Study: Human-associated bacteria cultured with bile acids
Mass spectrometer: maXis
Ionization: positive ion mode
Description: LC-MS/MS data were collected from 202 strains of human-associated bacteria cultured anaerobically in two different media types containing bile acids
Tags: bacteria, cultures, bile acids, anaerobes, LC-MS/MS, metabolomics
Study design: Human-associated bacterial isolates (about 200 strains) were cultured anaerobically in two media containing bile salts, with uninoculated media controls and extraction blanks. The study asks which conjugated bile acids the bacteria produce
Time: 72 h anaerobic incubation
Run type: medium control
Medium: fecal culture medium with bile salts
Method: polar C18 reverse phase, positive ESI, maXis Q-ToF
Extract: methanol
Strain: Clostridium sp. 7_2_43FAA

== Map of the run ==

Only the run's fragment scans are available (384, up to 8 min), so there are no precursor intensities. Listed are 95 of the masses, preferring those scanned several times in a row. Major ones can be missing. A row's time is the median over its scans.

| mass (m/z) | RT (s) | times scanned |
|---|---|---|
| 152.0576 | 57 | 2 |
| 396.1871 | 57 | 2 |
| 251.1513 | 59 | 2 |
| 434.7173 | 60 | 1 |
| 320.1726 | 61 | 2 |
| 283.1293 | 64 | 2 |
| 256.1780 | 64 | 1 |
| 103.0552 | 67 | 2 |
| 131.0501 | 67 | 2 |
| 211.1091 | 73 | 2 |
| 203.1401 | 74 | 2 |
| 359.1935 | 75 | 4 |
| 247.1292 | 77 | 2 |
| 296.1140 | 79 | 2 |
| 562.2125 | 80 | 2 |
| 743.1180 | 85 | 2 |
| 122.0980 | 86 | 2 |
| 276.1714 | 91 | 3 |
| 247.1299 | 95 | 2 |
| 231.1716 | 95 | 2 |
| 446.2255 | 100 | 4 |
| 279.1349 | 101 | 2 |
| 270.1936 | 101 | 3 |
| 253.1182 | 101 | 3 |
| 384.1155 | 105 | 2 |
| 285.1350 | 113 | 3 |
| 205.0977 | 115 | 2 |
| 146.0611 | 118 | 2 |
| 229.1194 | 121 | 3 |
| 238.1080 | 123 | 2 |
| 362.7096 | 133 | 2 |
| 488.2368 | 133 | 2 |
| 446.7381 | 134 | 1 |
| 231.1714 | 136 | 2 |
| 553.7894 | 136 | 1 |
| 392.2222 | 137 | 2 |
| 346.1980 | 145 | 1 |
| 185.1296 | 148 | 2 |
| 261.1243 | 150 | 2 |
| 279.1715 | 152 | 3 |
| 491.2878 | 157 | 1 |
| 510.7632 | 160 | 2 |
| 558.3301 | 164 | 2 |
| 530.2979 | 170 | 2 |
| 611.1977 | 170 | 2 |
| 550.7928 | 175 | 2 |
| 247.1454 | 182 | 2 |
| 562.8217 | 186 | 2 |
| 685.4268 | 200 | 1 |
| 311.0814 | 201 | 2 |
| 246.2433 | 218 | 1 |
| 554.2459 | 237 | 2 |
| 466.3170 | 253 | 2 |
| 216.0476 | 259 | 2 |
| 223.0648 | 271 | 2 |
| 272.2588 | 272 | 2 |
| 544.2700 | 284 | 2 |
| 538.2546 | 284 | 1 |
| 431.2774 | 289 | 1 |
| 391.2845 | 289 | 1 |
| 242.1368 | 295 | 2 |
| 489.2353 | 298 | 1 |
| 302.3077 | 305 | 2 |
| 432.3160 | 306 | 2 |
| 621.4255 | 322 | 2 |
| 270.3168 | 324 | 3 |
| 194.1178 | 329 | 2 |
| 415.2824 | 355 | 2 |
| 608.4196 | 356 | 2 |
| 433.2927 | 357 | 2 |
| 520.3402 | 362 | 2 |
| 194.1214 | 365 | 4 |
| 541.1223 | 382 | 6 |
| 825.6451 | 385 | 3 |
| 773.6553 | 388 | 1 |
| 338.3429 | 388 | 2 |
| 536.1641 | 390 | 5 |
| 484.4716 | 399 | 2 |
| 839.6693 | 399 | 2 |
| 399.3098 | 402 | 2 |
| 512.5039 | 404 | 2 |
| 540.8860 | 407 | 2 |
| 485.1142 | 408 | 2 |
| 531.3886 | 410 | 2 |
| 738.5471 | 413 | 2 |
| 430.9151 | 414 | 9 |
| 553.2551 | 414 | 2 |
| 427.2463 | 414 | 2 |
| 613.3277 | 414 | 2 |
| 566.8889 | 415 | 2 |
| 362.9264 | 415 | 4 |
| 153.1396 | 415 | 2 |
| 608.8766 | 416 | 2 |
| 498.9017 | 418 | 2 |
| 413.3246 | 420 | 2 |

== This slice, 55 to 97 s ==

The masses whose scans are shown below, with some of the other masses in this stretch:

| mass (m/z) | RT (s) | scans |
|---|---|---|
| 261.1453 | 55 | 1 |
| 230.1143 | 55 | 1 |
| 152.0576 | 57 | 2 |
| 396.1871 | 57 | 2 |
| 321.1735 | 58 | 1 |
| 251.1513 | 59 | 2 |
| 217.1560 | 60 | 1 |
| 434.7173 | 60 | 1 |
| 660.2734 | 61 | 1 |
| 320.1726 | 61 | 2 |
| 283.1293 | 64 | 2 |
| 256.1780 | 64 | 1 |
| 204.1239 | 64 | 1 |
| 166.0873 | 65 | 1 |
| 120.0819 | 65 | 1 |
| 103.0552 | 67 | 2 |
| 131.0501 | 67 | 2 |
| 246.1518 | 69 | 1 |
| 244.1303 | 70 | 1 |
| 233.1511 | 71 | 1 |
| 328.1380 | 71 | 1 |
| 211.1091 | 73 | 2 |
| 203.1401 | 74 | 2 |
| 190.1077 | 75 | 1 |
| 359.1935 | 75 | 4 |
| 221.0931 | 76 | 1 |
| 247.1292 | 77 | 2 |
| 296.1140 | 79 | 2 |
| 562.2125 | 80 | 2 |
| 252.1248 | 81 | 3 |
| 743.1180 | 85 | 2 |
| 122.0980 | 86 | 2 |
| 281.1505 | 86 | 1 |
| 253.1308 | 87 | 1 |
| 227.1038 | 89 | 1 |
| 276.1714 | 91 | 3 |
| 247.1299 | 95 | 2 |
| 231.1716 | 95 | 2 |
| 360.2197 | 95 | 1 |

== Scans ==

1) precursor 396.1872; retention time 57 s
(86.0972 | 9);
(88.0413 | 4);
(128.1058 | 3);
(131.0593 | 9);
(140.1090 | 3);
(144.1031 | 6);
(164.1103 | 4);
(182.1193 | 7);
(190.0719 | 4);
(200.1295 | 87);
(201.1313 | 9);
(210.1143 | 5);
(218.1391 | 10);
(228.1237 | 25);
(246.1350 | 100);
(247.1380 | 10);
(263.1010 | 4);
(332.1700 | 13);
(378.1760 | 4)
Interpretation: Precursor loses CH2O2 + H2O to 332.1700. Small ions: 86.0972 C5H12N+.

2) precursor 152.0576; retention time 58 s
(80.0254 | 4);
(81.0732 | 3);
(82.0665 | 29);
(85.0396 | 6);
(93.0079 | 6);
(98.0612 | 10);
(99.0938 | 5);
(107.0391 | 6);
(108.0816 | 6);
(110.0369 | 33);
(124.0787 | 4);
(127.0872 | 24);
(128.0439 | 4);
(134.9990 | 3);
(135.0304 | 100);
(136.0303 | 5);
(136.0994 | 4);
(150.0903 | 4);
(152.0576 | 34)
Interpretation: Composition C5H6N5O+; not identified further. This scan alone may not settle the call. Estimated probability 0.96.
Annotated peaks:
85.0396 = C3H5N2O+ (C2HN3 lost)
93.0079 = C4HN2O+ (CH5N3 lost)
135.0304 = C5H3N4O+ (NH3 lost)
152.0576 = C5H6N5O+ precursor

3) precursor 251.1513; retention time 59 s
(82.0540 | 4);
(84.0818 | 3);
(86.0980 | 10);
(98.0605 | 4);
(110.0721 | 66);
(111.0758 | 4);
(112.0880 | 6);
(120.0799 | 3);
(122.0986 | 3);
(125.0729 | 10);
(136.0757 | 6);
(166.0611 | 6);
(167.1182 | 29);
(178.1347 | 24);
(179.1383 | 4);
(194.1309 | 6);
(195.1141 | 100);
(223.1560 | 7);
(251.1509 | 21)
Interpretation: Ion C12H19N4O2+, likely [M+H]+ of C12H18N4O2; structure open. Estimated probability 0.84. Class: Carboxylic acids and derivatives.
Annotated peaks:
98.0605 = C5H8NO+
110.0721 = C5H8N3+
136.0757 = C8H10NO+
166.0611 = C7H8N3O2+ (C5H11N lost)
167.1182 = C9H15N2O+ (C3H4N2O lost)
178.1347 = C10H16N3+ (C2H3NO2 lost)
223.1560 = C11H19N4O+ (CO lost)
251.1509 = C12H19N4O2+ precursor
Chance of each structure for C12H18N4O2 [M+H]+:
0.37 Cyclo(histidyl-leucyl), CC(C)CC1NC(=O)C(Cc2cnc[nH]2)NC1=O
0.63 other

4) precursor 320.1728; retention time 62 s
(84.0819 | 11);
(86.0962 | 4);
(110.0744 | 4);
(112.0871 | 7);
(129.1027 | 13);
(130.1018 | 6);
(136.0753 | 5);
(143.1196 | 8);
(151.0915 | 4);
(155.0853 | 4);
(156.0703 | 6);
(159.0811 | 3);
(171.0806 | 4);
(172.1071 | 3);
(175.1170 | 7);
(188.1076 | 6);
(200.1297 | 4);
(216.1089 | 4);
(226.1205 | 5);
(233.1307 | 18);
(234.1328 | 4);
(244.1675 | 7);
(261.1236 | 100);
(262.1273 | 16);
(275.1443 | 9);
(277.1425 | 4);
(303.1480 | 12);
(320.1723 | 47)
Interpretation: Tentative composition C15H22N5O3+. Estimated probability 0.53.
Annotated peaks:
86.0962 = C5H12N+
112.0871 = C5H10N3+
129.1027 = C6H13N2O+
136.0753 = C8H10NO+
171.0806 = C12H11O+
188.1076 = C12H14NO+
261.1236 = C14H17N2O3+ (CH5N3 lost)
320.1723 = C15H22N5O3+ precursor
Chance of each structure for C15H21N5O3 [M+H]+:
0.39 N=C(N)NCCCC1NC(=O)C(Cc2ccc(O)cc2)NC1=O
0.61 other

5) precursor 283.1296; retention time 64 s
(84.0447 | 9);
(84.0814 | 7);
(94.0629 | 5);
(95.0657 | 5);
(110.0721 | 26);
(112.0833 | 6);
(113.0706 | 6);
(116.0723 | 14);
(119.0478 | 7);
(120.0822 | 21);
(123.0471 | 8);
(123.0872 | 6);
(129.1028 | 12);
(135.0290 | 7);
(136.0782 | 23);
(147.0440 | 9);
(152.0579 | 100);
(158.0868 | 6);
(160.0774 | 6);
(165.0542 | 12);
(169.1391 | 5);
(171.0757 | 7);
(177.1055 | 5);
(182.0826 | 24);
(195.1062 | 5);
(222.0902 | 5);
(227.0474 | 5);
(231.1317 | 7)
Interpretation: Ion C13H19N2O5+, likely [M+H]+ of C13H18N2O5; structure open. This scan alone may not settle the call. Estimated probability 0.74.
Annotated peaks:
84.0447 = C4H6NO+
84.0814 = C5H10N+
113.0706 = C5H9N2O+
129.1028 = C6H13N2O+
135.0290 = C4H7O5+
147.0440 = C9H7O2+
152.0579 = C7H8N2O2+•
165.0542 = C9H9O3+
171.0757 = C7H11N2O3+
Chance of each structure for C13H18N2O5 [M+H]+:
0.17 Thr-Tyr, CC(O)C(N)C(=O)NC(Cc1ccc(O)cc1)C(=O)O
0.03 tyrosylthreonine, CC(O)C(NC(=O)C(N)Cc1ccc(O)cc1)C(=O)O
0.80 other

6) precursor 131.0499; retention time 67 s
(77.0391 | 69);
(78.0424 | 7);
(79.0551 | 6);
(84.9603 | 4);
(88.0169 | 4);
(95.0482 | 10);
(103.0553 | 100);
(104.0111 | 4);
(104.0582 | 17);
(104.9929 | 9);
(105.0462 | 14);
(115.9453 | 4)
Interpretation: Composition C9H7O+; not identified further. This scan alone may not settle the call.

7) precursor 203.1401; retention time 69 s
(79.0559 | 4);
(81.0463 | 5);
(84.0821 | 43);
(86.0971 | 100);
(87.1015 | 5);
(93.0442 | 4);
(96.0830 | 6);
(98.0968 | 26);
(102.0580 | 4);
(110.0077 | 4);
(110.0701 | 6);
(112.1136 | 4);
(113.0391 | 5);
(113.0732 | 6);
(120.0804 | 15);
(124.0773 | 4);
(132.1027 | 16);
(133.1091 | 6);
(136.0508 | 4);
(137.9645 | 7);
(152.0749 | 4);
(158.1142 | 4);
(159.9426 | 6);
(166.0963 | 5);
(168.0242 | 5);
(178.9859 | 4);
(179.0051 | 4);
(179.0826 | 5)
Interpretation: Tentative composition C9H19N2O3+. Estimated probability 0.55. Class: Carboxylic acids and derivatives.
Annotated peaks:
86.0971 = C5H12N+
93.0442 = C5H5N2+
98.0968 = C6H12N+
120.0804 = C8H10N+
132.1027 = C6H14NO2+ (C3H5NO lost)
Chance of each structure for C9H18N2O3 [M+H]+:
0.08 Ala-Ile, CCC(C)C(NC(=O)C(C)N)C(=O)O
0.03 H-Beta-Ala-Leu-OH, CC(C)CC(NC(=O)CCN)C(=O)O
0.89 other

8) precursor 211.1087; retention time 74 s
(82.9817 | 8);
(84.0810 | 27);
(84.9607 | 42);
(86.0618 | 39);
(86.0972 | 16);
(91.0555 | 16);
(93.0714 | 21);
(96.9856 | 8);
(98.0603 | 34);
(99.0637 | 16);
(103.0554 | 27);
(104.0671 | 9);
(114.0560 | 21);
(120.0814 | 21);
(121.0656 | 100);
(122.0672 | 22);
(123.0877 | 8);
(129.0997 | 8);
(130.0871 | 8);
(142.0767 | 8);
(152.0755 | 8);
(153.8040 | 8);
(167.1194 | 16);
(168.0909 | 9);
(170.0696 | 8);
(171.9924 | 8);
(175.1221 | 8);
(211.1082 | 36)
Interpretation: Tentative composition C10H15N2O3+. This scan alone may not settle the call.

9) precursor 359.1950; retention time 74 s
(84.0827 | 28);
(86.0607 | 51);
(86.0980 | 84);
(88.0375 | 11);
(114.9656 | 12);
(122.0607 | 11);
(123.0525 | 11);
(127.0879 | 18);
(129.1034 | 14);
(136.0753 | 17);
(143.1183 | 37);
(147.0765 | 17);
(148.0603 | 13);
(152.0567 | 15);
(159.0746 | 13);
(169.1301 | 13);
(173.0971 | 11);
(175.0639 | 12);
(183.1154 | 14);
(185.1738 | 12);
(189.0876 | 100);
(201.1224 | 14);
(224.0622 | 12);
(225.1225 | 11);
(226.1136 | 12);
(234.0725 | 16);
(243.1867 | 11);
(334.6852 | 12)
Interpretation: Tentative composition C15H27N4O6+. This scan alone may not settle the call. Estimated probability 0.76.
Annotated peaks:
86.0607 = C4H8NO+
122.0607 = C7H8NO+
136.0753 = C8H10NO+
143.1183 = C7H15N2O+
147.0765 = C5H11N2O3+
148.0603 = C5H10NO4+
173.0971 = C12H13O+
189.0876 = C7H13N2O4+
201.1224 = C9H17N2O3+
225.1225 = C11H17N2O3+
234.0725 = C7H12N3O6+
Chance of each structure for C15H26N4O6 [M+H]+:
0.08 CCC(C)C(NC(=O)CNC(=O)CNC(=O)C(C)NC(C)=O)C(=O)O (in silico)
0.03 COC(=O)C(C)NC(=O)C(C)NC(=O)C(C)NC(=O)C(C)NC(C)=O
0.89 other

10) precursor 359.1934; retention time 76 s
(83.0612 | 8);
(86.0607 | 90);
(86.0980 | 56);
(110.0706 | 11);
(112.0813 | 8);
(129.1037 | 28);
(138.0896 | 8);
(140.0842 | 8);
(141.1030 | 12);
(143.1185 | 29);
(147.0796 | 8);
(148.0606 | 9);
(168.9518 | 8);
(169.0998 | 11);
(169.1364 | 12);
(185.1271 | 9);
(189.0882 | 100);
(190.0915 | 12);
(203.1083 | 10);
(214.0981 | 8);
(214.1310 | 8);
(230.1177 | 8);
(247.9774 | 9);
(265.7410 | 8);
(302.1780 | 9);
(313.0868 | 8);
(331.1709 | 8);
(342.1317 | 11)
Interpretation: Tentative composition C15H27N4O6+. This scan alone may not settle the call.

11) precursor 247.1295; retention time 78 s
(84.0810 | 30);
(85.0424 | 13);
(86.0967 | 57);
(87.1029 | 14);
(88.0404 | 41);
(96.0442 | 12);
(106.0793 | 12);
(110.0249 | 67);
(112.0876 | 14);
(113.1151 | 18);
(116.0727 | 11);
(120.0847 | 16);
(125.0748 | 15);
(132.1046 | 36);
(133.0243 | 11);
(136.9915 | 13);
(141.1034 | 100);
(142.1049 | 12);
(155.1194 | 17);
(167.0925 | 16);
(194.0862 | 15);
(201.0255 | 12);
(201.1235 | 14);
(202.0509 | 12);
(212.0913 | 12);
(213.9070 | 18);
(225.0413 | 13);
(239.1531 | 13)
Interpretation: Ion C10H19N2O5+, likely [M+H]+ of C10H18N2O5; structure open.

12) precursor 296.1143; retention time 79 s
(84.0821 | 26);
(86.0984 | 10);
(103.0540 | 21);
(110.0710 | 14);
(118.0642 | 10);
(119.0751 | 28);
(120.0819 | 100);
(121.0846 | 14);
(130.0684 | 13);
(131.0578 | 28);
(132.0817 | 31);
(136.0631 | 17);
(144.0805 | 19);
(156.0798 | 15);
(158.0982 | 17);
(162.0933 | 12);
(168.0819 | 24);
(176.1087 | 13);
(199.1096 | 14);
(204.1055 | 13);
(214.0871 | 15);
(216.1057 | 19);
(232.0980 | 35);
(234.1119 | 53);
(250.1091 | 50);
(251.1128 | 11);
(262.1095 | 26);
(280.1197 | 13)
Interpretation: Composition C14H18NO6+; not identified further. This scan alone may not settle the call.

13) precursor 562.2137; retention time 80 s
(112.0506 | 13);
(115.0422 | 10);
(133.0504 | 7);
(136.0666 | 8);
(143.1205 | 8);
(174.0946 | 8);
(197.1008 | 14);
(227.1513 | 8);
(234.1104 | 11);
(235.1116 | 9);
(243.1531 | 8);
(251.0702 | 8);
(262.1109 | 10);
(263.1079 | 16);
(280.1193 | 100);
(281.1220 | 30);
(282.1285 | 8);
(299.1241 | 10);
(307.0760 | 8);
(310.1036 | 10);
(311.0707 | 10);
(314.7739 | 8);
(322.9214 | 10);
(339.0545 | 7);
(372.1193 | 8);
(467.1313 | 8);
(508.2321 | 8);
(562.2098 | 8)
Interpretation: Tentative composition C24H36NO14+. This scan alone may not settle the call. Estimated probability 0.72.
Annotated peaks:
133.0504 = C5H9O4+
197.1008 = C7H17O6+
235.1116 = C17H15O+
251.0702 = C16H11O3+
263.1079 = C18H15O2+
280.1193 = C14H18NO5+
282.1285 = C21H16N+
310.1036 = C15H18O7+•
339.0545 = C11H15O12+
562.2098 = C24H36NO14+ precursor

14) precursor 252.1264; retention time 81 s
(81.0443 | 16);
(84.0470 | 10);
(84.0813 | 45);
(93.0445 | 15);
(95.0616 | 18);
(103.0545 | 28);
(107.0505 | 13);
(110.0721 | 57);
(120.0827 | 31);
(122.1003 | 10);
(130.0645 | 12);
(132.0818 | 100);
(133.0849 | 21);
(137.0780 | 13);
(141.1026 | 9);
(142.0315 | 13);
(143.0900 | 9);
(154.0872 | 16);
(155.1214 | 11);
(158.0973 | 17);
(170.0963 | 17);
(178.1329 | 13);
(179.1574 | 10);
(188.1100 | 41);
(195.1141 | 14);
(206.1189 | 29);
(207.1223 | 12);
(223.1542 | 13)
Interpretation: Precursor loses CH2O2 + H2O to 188.1100. Small ions: 158.0973 C11H12N+, 130.0645 C9H8N+, 103.0545 C8H7+, 93.0445 C5H5N2+, 84.0813 C5H10N+, 81.0443 C4H5N2+. Commonly read as 84.0813 (lysine or pipecolate immonium), though other structures fit.

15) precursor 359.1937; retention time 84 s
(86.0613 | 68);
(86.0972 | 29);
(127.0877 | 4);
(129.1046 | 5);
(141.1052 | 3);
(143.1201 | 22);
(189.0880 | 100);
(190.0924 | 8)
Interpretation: Tentative composition C15H27N4O6+. This scan alone may not settle the call. Estimated probability 0.73.
Annotated peaks:
86.0972 = C5H12N+
189.0880 = C7H13N2O4+
Chance of each structure for C15H26N4O6 [M+H]+:
0.07 CCC(C)C(NC(=O)CNC(=O)CNC(=O)C(C)NC(C)=O)C(=O)O (in silico)
0.03 COC(=O)C(C)NC(=O)C(C)NC(=O)C(C)NC(=O)C(C)NC(C)=O
0.90 other

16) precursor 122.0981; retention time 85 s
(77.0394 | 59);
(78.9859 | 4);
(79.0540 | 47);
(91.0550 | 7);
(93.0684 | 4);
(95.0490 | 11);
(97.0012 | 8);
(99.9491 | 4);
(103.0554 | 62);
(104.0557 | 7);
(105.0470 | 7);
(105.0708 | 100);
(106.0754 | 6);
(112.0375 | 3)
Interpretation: Precursor loses NH3 to 105.0708, C2H7N to 77.0394. Small ions: 91.0550 C7H7+, 79.0540 C6H7+, 77.0394 C6H5+.

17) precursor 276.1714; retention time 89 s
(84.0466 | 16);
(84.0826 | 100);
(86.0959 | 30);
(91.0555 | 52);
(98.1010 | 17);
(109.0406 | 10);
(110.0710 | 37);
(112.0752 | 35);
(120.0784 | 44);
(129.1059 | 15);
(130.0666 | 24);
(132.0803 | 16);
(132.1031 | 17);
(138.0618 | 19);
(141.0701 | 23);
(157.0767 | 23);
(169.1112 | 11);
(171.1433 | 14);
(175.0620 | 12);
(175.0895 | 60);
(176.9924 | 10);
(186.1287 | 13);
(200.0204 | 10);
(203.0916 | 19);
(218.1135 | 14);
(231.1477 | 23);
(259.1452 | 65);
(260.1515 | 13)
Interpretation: Tentative composition C15H22N3O2+.

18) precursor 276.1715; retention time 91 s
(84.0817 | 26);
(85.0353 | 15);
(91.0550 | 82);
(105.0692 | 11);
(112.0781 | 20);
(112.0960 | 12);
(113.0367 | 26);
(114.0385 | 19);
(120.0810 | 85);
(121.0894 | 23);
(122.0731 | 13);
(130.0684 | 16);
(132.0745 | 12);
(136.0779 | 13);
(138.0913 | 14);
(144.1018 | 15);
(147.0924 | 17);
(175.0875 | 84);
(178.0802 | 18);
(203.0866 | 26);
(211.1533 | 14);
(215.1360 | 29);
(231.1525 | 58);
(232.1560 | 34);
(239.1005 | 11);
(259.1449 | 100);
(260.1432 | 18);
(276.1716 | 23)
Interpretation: Tentative composition C15H22N3O2+. Estimated probability 0.62.
Annotated peaks:
84.0817 = C5H10N+
91.0550 = C7H7+
105.0692 = C8H9+
120.0810 = C8H10N+
121.0894 = C8H11N+•
122.0731 = C8H10O+•
138.0913 = C8H12NO+
144.1018 = C7H14NO2+
147.0924 = C9H11N2+
175.0875 = C10H11N2O+
232.1560 = C14H20N2O+•
259.1449 = C15H19N2O2+ (NH3 lost)
276.1716 = C15H22N3O2+ precursor

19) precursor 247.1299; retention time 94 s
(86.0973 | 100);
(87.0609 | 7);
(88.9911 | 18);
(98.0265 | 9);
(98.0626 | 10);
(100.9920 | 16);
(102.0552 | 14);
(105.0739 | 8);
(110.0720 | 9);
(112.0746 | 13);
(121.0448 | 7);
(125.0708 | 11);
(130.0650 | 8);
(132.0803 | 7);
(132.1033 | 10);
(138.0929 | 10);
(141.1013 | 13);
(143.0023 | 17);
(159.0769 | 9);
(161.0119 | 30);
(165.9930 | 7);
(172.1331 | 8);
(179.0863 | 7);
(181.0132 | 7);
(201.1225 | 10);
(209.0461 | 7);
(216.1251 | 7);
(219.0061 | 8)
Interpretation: Ion C10H19N2O5+, likely [M+H]+ of C10H18N2O5; structure open. Estimated probability 0.73. Class: Carboxylic acids and derivatives. This scan alone may not settle the call.
Annotated peaks:
86.0973 = C5H12N+
102.0552 = C4H8NO2+
125.0708 = C6H9N2O+
130.0650 = C9H8N+
132.0803 = C9H10N+
141.1013 = C7H13N2O+
159.0769 = C6H11N2O3+ (C4H8O2 lost)
172.1331 = C9H18NO2+ (CHNO3 lost)
201.1225 = C9H17N2O3+ (CH2O2 lost)
Chance of each structure for C10H18N2O5 [M+H]+:
0.13 aspartylleucine, CC(C)CC(NC(=O)C(N)CC(=O)O)C(=O)O
0.06 beta-Aspartylleucine, CC(C)CC(NC(=O)CC(N)C(=O)O)C(=O)O
0.05 Asp-Ile, CCC(C)C(NC(=O)C(N)CC(=O)O)C(=O)O
0.04 Leu-Asp, CC(C)CC(N)C(=O)NC(CC(=O)O)C(=O)O
0.72 other

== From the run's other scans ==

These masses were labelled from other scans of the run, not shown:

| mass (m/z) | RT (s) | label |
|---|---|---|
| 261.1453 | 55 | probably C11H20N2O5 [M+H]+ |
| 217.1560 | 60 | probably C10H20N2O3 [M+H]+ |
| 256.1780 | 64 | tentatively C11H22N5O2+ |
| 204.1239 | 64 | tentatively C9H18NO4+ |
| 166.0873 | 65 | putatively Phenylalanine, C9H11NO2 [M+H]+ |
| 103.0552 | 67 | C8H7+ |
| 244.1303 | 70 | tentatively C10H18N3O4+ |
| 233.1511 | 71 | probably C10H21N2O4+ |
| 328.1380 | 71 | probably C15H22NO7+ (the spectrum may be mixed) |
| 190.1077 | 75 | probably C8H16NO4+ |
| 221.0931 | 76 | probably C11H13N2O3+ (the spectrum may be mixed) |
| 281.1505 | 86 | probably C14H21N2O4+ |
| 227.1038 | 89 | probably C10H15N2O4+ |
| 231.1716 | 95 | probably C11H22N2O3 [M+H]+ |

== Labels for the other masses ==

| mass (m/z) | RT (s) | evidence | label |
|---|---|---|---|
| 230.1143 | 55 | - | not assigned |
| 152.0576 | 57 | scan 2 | probably C5H6N5O+ |
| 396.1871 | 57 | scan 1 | not assigned |
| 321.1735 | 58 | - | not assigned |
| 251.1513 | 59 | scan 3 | probably C12H18N4O2 [M+H]+ |
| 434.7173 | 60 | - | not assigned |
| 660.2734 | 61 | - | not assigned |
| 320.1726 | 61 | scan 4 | tentatively C15H22N5O3+ |
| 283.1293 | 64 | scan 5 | probably C13H18N2O5 [M+H]+ |
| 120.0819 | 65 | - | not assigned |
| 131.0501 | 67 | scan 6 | probably C9H7O+ |
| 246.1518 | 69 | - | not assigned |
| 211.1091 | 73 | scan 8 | tentatively C10H15N2O3+ |
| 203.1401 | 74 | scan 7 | tentatively C9H19N2O3+ |
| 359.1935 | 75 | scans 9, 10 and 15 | tentatively C15H27N4O6+ |
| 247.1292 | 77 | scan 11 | probably C10H18N2O5 [M+H]+ |
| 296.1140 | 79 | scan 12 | probably C14H18NO6+ |
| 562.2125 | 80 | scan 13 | tentatively C24H36NO14+ |
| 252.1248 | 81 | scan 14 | not assigned |
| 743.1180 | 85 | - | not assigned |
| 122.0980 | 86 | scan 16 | not assigned |
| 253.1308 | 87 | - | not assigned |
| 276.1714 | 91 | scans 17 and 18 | tentatively C15H22N3O2+ |
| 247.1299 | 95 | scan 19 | probably C10H18N2O5 [M+H]+ |
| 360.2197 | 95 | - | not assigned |